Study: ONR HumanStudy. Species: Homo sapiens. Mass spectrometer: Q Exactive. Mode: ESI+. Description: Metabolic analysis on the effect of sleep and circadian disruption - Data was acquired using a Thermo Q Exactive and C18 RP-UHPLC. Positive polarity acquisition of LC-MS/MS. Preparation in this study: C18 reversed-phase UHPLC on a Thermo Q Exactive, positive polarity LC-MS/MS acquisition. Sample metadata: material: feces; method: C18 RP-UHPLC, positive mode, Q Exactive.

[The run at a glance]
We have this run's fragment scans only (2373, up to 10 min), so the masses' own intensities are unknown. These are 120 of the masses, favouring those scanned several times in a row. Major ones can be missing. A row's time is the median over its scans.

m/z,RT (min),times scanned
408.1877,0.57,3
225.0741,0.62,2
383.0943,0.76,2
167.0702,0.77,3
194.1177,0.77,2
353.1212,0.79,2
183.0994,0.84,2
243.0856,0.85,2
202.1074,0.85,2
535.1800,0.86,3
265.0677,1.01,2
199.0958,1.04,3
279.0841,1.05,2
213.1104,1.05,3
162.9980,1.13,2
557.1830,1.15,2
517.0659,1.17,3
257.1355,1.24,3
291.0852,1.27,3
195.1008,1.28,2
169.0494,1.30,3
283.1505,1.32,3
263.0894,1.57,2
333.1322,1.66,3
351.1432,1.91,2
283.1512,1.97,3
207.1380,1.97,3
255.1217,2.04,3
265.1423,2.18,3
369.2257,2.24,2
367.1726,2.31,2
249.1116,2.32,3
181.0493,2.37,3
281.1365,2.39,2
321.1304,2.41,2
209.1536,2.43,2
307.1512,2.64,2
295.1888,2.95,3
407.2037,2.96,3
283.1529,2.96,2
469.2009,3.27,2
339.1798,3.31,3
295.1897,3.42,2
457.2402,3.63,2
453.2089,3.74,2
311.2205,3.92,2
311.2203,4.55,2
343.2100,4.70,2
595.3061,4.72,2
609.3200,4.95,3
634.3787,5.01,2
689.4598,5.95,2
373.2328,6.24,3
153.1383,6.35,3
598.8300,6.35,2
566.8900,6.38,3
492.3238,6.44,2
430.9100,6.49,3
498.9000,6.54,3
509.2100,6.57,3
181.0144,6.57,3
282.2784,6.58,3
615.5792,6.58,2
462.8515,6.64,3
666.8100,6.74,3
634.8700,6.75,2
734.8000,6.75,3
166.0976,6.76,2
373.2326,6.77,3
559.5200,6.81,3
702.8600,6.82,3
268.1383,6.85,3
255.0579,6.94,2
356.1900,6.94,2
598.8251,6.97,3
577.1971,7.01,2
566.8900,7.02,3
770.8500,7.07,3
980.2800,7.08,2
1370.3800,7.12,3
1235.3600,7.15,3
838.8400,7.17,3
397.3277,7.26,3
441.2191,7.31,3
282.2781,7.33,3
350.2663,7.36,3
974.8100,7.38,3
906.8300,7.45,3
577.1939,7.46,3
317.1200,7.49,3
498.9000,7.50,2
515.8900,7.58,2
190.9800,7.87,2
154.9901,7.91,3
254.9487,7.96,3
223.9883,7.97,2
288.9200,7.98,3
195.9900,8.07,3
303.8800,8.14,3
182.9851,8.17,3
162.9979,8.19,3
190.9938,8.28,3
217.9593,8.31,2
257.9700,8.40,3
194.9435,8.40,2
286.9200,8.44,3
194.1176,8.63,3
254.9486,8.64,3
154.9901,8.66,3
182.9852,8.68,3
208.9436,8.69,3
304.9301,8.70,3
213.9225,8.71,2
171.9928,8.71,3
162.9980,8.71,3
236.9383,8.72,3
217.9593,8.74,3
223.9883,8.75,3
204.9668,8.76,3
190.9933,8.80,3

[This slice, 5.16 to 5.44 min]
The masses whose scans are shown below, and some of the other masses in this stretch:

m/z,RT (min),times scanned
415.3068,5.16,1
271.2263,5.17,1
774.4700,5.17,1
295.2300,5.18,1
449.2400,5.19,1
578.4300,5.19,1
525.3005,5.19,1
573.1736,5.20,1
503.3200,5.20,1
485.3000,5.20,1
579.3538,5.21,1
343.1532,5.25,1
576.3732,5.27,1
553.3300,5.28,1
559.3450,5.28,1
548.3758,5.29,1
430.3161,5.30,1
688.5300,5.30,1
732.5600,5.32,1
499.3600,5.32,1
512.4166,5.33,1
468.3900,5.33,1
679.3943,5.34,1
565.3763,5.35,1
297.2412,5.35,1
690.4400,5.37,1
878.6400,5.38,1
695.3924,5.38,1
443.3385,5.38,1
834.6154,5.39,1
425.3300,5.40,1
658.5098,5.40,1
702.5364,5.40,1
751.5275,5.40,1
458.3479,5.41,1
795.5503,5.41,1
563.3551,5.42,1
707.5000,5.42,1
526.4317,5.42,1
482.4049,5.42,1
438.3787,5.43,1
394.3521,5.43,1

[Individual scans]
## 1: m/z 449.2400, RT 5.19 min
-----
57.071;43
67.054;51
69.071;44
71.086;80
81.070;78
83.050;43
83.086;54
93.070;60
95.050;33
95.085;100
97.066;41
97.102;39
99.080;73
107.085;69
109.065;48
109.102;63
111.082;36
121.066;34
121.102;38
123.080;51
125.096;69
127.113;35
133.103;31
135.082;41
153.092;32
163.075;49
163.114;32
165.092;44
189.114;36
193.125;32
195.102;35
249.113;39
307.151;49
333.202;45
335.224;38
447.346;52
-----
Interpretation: Ion formula probably C22H33N4O6+. The call may need more than this one scan.
Peak formulas, by exact mass: m/z 57.071 C4H9+; m/z 67.054 C5H7+; m/z 69.071 C5H9+; m/z 71.086 C5H11+; m/z 81.070 C6H9+; m/z 83.050 C5H7O+; m/z 83.086 C6H11+; m/z 93.070 C7H9+; m/z 95.050 C6H7O+; m/z 95.085 C7H11+; m/z 97.066 C6H9O+; m/z 97.102 C7H13+; m/z 99.080 C6H11O+; m/z 107.085 C8H11+; m/z 109.065 C7H9O+; m/z 109.102 C8H13+; m/z 111.082 C7H11O+; m/z 121.066 C8H9O+; m/z 127.113 C8H15O+; m/z 163.075 C10H11O2+; m/z 165.092 C10H13O2+; m/z 189.114 C10H13N4+; m/z 195.102 C11H15O3+; m/z 249.113 C14H17O4+; m/z 333.202 C15H29N2O6+

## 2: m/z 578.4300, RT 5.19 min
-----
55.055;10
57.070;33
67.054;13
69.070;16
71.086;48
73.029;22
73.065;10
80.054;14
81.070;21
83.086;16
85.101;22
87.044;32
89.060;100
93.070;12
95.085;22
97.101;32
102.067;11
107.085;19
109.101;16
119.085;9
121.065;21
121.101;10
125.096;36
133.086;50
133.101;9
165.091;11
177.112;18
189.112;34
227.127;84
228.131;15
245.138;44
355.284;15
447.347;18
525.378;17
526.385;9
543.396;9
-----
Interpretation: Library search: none. Formula candidates: C30H60NO9+, score 0.08. Small ions: 119.085 C9H11+, 109.101 C8H13+, 107.085 C8H11+, 97.101 C7H13+, 95.085 C7H11+, 93.070 C7H9+, 89.060 C4H9O2+, 87.044 C4H7O2+, 85.101 C6H13+, 83.086 C6H11+, 81.070 C6H9+, 73.029 C3H5O2+, 71.086 C5H11+, 69.070 C5H9+, 67.054 C5H7+, 57.070 C4H9+, 55.055 C4H7+. Commonly read as 89.060 (polyethylene glycol unit), though other structures fit.

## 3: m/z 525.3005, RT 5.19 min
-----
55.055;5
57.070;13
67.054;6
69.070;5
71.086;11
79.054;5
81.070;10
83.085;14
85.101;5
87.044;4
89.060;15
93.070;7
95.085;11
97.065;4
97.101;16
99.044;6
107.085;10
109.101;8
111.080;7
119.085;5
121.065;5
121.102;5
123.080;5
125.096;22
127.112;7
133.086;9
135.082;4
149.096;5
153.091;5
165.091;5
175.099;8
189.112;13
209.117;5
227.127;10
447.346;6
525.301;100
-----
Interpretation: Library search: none. No confident formula. Small ions: 119.085 C9H11+, 109.101 C8H13+, 107.085 C8H11+, 97.101 C7H13+, 95.085 C7H11+, 89.060 C4H9O2+, 87.044 C4H7O2+, 85.101 C6H13+, 83.085 C6H11+, 81.070 C6H9+, 79.054 C6H7+, 71.086 C5H11+, 69.070 C5H9+, 67.054 C5H7+, 57.070 C4H9+, 55.055 C4H7+. Commonly read as 89.060 (polyethylene glycol unit), though other structures fit.

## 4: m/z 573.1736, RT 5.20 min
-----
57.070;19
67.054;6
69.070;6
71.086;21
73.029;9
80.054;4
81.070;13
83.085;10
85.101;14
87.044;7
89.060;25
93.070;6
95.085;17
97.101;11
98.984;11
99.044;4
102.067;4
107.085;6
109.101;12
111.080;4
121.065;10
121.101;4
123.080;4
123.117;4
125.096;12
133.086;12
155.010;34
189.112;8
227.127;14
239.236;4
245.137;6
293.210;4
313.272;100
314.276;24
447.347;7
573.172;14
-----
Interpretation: C30H30NaO10+; most likely C30H30O10 as [M+Na]+. No structure assigned. Another ion of the same compound would help confirm this.
Peak formulas, by exact mass: m/z 57.070 C4H9+; m/z 67.054 C5H7+; m/z 69.070 C5H9+; m/z 71.086 C5H11+; m/z 73.029 C3H5O2+; m/z 81.070 C6H9+; m/z 83.085 C6H11+; m/z 85.101 C6H13+; m/z 87.044 C4H7O2+; m/z 89.060 C4H9O2+; m/z 93.070 C7H9+; m/z 95.085 C7H11+; m/z 97.101 C7H13+; m/z 107.085 C8H11+; m/z 109.101 C8H13+; m/z 121.065 C8H9O+; m/z 123.117 C9H15+; m/z 133.086 C6H13O3+; m/z 189.112 C9H17O4+; m/z 573.172 C30H30NaO10+ (precursor)

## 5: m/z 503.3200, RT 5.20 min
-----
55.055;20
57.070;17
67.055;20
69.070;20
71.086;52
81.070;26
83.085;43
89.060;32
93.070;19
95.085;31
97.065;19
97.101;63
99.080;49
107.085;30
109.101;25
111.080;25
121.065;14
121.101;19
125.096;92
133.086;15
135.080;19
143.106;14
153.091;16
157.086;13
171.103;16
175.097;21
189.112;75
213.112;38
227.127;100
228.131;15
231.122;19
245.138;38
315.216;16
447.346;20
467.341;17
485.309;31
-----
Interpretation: Ion formula probably C26H47O9+. Another ion of the same compound would help confirm this.
Peak formulas, by exact mass: m/z 55.055 C4H7+; m/z 57.070 C4H9+; m/z 67.055 C5H7+; m/z 69.070 C5H9+; m/z 71.086 C5H11+; m/z 81.070 C6H9+; m/z 83.085 C6H11+; m/z 89.060 C4H9O2+; m/z 93.070 C7H9+; m/z 95.085 C7H11+; m/z 97.065 C6H9O+; m/z 97.101 C7H13+; m/z 99.080 C6H11O+; m/z 107.085 C8H11+; m/z 109.101 C8H13+; m/z 111.080 C7H11O+; m/z 121.065 C8H9O+; m/z 133.086 C6H13O3+; m/z 143.106 C8H15O2+; m/z 157.086 C8H13O3+; m/z 175.097 C8H15O4+; m/z 189.112 C9H17O4+; m/z 213.112 C11H17O4+; m/z 227.127 C12H19O4+; m/z 231.122 C11H19O5+; m/z 245.138 C12H21O5+; m/z 315.216 C17H31O5+; m/z 485.309 C26H45O8+ (loss of H2O)

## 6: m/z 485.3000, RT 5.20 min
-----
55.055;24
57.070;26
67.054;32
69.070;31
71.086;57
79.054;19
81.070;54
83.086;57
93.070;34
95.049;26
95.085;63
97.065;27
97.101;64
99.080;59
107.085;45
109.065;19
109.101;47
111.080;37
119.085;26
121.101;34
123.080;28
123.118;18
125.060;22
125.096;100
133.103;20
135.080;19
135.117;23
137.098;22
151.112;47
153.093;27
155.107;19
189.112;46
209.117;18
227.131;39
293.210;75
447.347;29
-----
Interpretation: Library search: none. Formula candidates: C28H41N2O5+, score 0.11. Small ions: 135.117 C10H15+, 119.085 C9H11+, 109.101 C8H13+, 107.085 C8H11+, 97.101 C7H13+, 95.085 C7H11+, 93.070 C7H9+, 83.086 C6H11+, 81.070 C6H9+, 79.054 C6H7+, 71.086 C5H11+, 69.070 C5H9+, 67.054 C5H7+, 57.070 C4H9+, 55.055 C4H7+.

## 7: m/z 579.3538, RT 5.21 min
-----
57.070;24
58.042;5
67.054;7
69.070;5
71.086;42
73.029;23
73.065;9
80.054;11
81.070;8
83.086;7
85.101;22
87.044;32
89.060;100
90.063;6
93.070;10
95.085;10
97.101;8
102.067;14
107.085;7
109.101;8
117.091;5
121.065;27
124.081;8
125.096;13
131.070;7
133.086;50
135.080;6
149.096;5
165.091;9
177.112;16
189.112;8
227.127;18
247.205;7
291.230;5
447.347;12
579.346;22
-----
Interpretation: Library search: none. Formula candidates: C32H51O9+, score 0.10. Small ions: 109.101 C8H13+, 107.085 C8H11+, 97.101 C7H13+, 95.085 C7H11+, 93.070 C7H9+, 89.060 C4H9O2+, 87.044 C4H7O2+, 85.101 C6H13+, 83.086 C6H11+, 81.070 C6H9+, 73.029 C3H5O2+, 71.086 C5H11+, 69.070 C5H9+, 67.054 C5H7+, 57.070 C4H9+. Commonly read as 89.060 (polyethylene glycol unit), though other structures fit.

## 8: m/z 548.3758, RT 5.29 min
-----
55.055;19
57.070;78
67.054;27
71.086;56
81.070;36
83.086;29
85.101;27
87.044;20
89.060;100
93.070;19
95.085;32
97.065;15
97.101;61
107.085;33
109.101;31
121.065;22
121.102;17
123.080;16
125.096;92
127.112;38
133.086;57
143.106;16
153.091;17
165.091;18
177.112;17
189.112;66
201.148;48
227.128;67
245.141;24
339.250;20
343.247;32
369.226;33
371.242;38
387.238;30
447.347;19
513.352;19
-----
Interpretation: Ion formula C28H54NO9+; adduct and structure open.
Peak formulas, by exact mass: m/z 55.055 C4H7+; m/z 57.070 C4H9+; m/z 67.054 C5H7+; m/z 71.086 C5H11+; m/z 81.070 C6H9+; m/z 83.086 C6H11+; m/z 85.101 C6H13+; m/z 87.044 C4H7O2+; m/z 89.060 C4H9O2+; m/z 93.070 C7H9+; m/z 95.085 C7H11+; m/z 97.065 C6H9O+; m/z 97.101 C7H13+; m/z 107.085 C8H11+; m/z 109.101 C8H13+; m/z 121.065 C8H9O+; m/z 127.112 C8H15O+; m/z 133.086 C6H13O3+; m/z 143.106 C8H15O2+; m/z 165.091 C10H13O2+; m/z 177.112 C8H17O4+; m/z 189.112 C9H17O4+; m/z 201.148 C11H21O3+; m/z 227.128 C12H19O4+; m/z 343.247 C19H35O5+; m/z 371.242 C20H35O6+; m/z 387.238 C20H35O7+

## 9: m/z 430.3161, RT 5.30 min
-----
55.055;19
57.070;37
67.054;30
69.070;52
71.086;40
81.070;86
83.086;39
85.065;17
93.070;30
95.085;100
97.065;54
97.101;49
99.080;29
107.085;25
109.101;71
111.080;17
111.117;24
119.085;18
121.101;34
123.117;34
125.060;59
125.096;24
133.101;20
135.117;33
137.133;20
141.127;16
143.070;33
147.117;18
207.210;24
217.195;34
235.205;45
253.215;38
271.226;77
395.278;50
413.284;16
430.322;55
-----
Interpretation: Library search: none. Formula candidates: C23H44NO6+, score 0.53. Under C23H44NO6+: assigned ions: 395.278 C23H39O5+, 271.226 C16H31O3+, 253.215 C16H29O2+, 235.205 C16H27O+, 217.195 C16H25+, 207.210 C15H27+, 147.117 C11H15+, 143.070 C7H11O3+, 141.127 C9H17O+, 137.133 C10H17+, 135.117 C10H15+, 133.101 C10H13+, 125.060 C7H9O2+, 123.117 C9H15+, 119.085 C9H11+, 111.117 C8H15+, 111.080 C7H11O+, 109.101 C8H13+, 107.085 C8H11+, 99.080 C6H11O+, 97.101 C7H13+, 97.065 C6H9O+, 95.085 C7H11+, 93.070 C7H9+, 85.065 C5H9O+, 83.086 C6H11+, 81.070 C6H9+, 71.086 C5H11+, 69.070 C5H9+, 67.054 C5H7+, 57.070 C4H9+, 55.055 C4H7+. Losses from the precursor: H2O + NH3 to 395.278.

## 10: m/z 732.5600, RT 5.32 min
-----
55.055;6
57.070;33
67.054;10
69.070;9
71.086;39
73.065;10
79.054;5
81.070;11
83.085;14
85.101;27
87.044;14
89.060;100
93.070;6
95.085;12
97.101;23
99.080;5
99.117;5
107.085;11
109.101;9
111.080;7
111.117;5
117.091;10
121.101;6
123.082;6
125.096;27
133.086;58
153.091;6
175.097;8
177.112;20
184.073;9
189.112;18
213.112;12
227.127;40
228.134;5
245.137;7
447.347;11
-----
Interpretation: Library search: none. Formula candidates: C40H78NO10+, score 0.26. Small ions: 109.101 C8H13+, 107.085 C8H11+, 97.101 C7H13+, 95.085 C7H11+, 93.070 C7H9+, 89.060 C4H9O2+, 87.044 C4H7O2+, 85.101 C6H13+, 83.085 C6H11+, 81.070 C6H9+, 79.054 C6H7+, 71.086 C5H11+, 69.070 C5H9+, 67.054 C5H7+, 57.070 C4H9+, 55.055 C4H7+. Commonly read as 89.060 (polyethylene glycol unit), though other structures fit.

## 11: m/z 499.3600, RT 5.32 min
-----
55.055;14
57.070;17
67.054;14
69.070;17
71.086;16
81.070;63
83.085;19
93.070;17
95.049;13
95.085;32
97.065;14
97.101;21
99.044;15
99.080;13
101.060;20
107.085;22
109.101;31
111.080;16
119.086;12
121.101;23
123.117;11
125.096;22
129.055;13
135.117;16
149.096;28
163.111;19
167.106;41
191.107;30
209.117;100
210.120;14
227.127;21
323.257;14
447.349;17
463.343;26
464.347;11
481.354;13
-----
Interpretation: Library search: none. Formula candidates: C28H51O7+, score 0.26. Small ions: 135.117 C10H15+, 123.117 C9H15+, 119.086 C9H11+, 109.101 C8H13+, 107.085 C8H11+, 97.101 C7H13+, 95.085 C7H11+, 93.070 C7H9+, 83.085 C6H11+, 81.070 C6H9+, 71.086 C5H11+, 69.070 C5H9+, 67.054 C5H7+, 57.070 C4H9+, 55.055 C4H7+.

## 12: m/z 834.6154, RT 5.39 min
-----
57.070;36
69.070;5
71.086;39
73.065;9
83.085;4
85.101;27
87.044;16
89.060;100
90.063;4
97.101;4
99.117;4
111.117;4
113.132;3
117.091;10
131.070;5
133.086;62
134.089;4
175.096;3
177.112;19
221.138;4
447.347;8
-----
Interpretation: C41H88NO15+; most likely C41H84O15 as [M+NH4]+. No structure assigned. Likely class: Organooxygen compounds.
Peak formulas, by exact mass: m/z 57.070 C4H9+; m/z 69.070 C5H9+; m/z 71.086 C5H11+; m/z 73.065 C4H9O+; m/z 85.101 C6H13+; m/z 87.044 C4H7O2+; m/z 89.060 C4H9O2+; m/z 97.101 C7H13+; m/z 117.091 C6H13O2+; m/z 131.070 C6H11O3+; m/z 133.086 C6H13O3+; m/z 177.112 C8H17O4+; m/z 447.347 C28H47O4+
Chance of each structure for C41H84O15 [M+NH4]+: CCCCCCCCCCCCCOCCOCCOCCOCCOCCOCCOCCOCCOCCOCCOCCOCCOCCOCCO 28%; CC(C)CCCCCCCCCCOCCOCCOCCOCCOCCOCCOCCOCCOCCOCCOCCOCCOCCOCCO 6%; not listed 66%

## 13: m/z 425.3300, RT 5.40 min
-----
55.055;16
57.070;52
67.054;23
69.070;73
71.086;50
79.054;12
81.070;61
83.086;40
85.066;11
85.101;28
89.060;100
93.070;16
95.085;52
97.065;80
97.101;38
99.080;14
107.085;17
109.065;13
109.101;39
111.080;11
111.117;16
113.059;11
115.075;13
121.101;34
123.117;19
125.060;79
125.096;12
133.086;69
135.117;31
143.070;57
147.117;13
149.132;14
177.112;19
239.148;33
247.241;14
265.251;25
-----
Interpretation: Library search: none. No confident formula. Small ions: 149.132 C11H17+, 147.117 C11H15+, 135.117 C10H15+, 123.117 C9H15+, 111.117 C8H15+, 109.101 C8H13+, 107.085 C8H11+, 97.101 C7H13+, 95.085 C7H11+, 93.070 C7H9+, 89.060 C4H9O2+, 85.101 C6H13+, 83.086 C6H11+, 81.070 C6H9+, 79.054 C6H7+, 71.086 C5H11+, 69.070 C5H9+, 67.054 C5H7+, 57.070 C4H9+, 55.055 C4H7+. Commonly read as 89.060 (polyethylene glycol unit), though other structures fit.

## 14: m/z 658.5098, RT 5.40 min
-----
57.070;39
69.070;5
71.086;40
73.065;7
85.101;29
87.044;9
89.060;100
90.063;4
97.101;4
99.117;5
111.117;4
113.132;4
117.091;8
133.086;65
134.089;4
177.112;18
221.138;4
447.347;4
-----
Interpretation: Tentatively C13-Alcohol-10-ethoxylate, CCCCCCCCCCCCCOCCOCCOCCOCCOCCOCCOCCOCCOCCOCCO or a related isomer (C33H68O11, [M+NH4]+). Likely class: Organooxygen compounds.
Peak formulas, by exact mass: m/z 57.070 C4H9+; m/z 69.070 C5H9+; m/z 71.086 C5H11+; m/z 73.065 C4H9O+; m/z 85.101 C6H13+; m/z 87.044 C4H7O2+; m/z 89.060 C4H9O2+; m/z 99.117 C7H15+; m/z 111.117 C8H15+; m/z 117.091 C6H13O2+; m/z 133.086 C6H13O3+; m/z 177.112 C8H17O4+; m/z 221.138 C10H21O5+
Chance of each structure for C33H68O11 [M+NH4]+: C13-Alcohol-10-ethoxylate, CCCCCCCCCCCCCOCCOCCOCCOCCOCCOCCOCCOCCOCCOCCO 38%; CC(C)CCCCCCCCCCOCCOCCOCCOCCOCCOCCOCCOCCOCCOCCO 4%; not listed 58%

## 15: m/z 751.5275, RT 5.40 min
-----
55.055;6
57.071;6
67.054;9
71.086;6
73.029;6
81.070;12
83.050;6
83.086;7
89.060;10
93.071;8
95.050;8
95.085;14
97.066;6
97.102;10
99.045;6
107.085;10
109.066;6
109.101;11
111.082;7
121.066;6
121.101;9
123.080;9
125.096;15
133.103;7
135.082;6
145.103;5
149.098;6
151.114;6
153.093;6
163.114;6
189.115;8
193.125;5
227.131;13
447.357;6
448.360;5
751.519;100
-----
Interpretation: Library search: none. No confident formula. Small ions: 111.082 C7H11O+, 109.101 C8H13+, 109.066 C7H9O+, 107.085 C8H11+, 97.102 C7H13+, 97.066 C6H9O+, 95.085 C7H11+, 93.071 C7H9+, 89.060 C4H9O2+, 83.086 C6H11+, 83.050 C5H7O+, 81.070 C6H9+, 73.029 C3H5O2+, 71.086 C5H11+, 67.054 C5H7+, 57.071 C4H9+, 55.055 C4H7+. Commonly read as 89.060 (polyethylene glycol unit), though other structures fit.

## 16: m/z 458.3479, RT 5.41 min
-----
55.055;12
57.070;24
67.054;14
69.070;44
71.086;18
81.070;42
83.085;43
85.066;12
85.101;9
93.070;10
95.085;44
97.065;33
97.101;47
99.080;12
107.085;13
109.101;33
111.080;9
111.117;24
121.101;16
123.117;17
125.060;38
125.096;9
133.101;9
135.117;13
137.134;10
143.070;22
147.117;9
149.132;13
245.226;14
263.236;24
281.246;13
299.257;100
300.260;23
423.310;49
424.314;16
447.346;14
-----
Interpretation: C25H48NO6+; most likely C25H44O6 as [M+NH4]+. No structure assigned.
Peak formulas, by exact mass: m/z 55.055 C4H7+; m/z 57.070 C4H9+; m/z 67.054 C5H7+; m/z 69.070 C5H9+; m/z 71.086 C5H11+; m/z 81.070 C6H9+; m/z 83.085 C6H11+; m/z 85.066 C5H9O+; m/z 85.101 C6H13+; m/z 93.070 C7H9+; m/z 95.085 C7H11+; m/z 97.065 C6H9O+; m/z 97.101 C7H13+; m/z 99.080 C6H11O+; m/z 107.085 C8H11+; m/z 109.101 C8H13+; m/z 111.080 C7H11O+; m/z 111.117 C8H15+; m/z 123.117 C9H15+; m/z 125.060 C7H9O2+; m/z 133.101 C10H13+; m/z 135.117 C10H15+; m/z 143.070 C7H11O3+; m/z 147.117 C11H15+; m/z 149.132 C11H17+; m/z 245.226 C18H29+; m/z 263.236 C18H31O+; m/z 281.246 C18H33O2+; m/z 299.257 C18H35O3+; m/z 423.310 C25H43O5+ (loss of H2O + NH3)

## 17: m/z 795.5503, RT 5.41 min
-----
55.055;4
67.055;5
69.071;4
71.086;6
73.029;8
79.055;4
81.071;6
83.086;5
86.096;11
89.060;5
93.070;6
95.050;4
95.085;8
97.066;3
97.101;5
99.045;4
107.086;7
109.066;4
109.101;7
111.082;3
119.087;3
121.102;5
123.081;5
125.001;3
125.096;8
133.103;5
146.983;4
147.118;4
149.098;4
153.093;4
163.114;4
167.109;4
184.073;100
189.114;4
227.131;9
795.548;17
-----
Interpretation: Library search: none. No confident formula. Small ions: 109.101 C8H13+, 107.086 C8H11+, 97.101 C7H13+, 95.085 C7H11+, 93.070 C7H9+, 89.060 C4H9O2+, 86.096 C5H12N+, 81.071 C6H9+, 73.029 C3H5O2+, 71.086 C5H11+, 67.055 C5H7+.

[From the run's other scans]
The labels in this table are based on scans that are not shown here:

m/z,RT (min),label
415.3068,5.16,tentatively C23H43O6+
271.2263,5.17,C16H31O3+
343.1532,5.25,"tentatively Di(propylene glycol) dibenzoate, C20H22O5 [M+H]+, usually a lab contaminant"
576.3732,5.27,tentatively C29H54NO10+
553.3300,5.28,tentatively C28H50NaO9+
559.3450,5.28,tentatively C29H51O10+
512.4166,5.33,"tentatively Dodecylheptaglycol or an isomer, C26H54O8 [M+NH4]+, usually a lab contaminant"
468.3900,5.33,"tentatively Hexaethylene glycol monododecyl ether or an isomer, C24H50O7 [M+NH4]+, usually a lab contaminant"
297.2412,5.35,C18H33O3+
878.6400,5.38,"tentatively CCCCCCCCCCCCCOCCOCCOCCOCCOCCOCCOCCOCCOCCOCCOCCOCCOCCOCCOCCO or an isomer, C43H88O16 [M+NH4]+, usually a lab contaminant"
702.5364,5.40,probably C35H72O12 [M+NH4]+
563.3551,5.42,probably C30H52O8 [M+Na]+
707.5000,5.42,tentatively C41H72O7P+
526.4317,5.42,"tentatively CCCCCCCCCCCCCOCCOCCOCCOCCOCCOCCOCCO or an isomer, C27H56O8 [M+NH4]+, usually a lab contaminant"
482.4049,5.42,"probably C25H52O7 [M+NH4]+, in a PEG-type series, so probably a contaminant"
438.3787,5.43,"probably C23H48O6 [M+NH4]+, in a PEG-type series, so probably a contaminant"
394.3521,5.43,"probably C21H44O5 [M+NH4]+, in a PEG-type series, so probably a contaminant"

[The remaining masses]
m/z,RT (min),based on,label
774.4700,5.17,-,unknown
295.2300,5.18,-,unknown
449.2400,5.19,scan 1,tentatively C22H33N4O6+
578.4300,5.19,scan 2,unknown
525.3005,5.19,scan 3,unknown
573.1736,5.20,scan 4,probably C30H30O10 [M+Na]+
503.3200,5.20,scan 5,tentatively C26H47O9+
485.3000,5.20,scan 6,unknown
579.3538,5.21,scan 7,unknown
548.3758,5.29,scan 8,C28H54NO9+
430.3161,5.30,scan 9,unknown
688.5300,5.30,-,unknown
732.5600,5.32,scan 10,unknown
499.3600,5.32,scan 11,unknown
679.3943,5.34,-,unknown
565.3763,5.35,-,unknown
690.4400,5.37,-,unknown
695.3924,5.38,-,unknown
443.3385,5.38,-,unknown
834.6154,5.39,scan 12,probably C41H84O15 [M+NH4]+
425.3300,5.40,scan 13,unknown
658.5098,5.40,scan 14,"tentatively C13-Alcohol-10-ethoxylate or an isomer, C33H68O11 [M+NH4]+, usually a lab contaminant"
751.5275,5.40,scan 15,unknown
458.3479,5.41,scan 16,probably C25H44O6 [M+NH4]+
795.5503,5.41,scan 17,unknown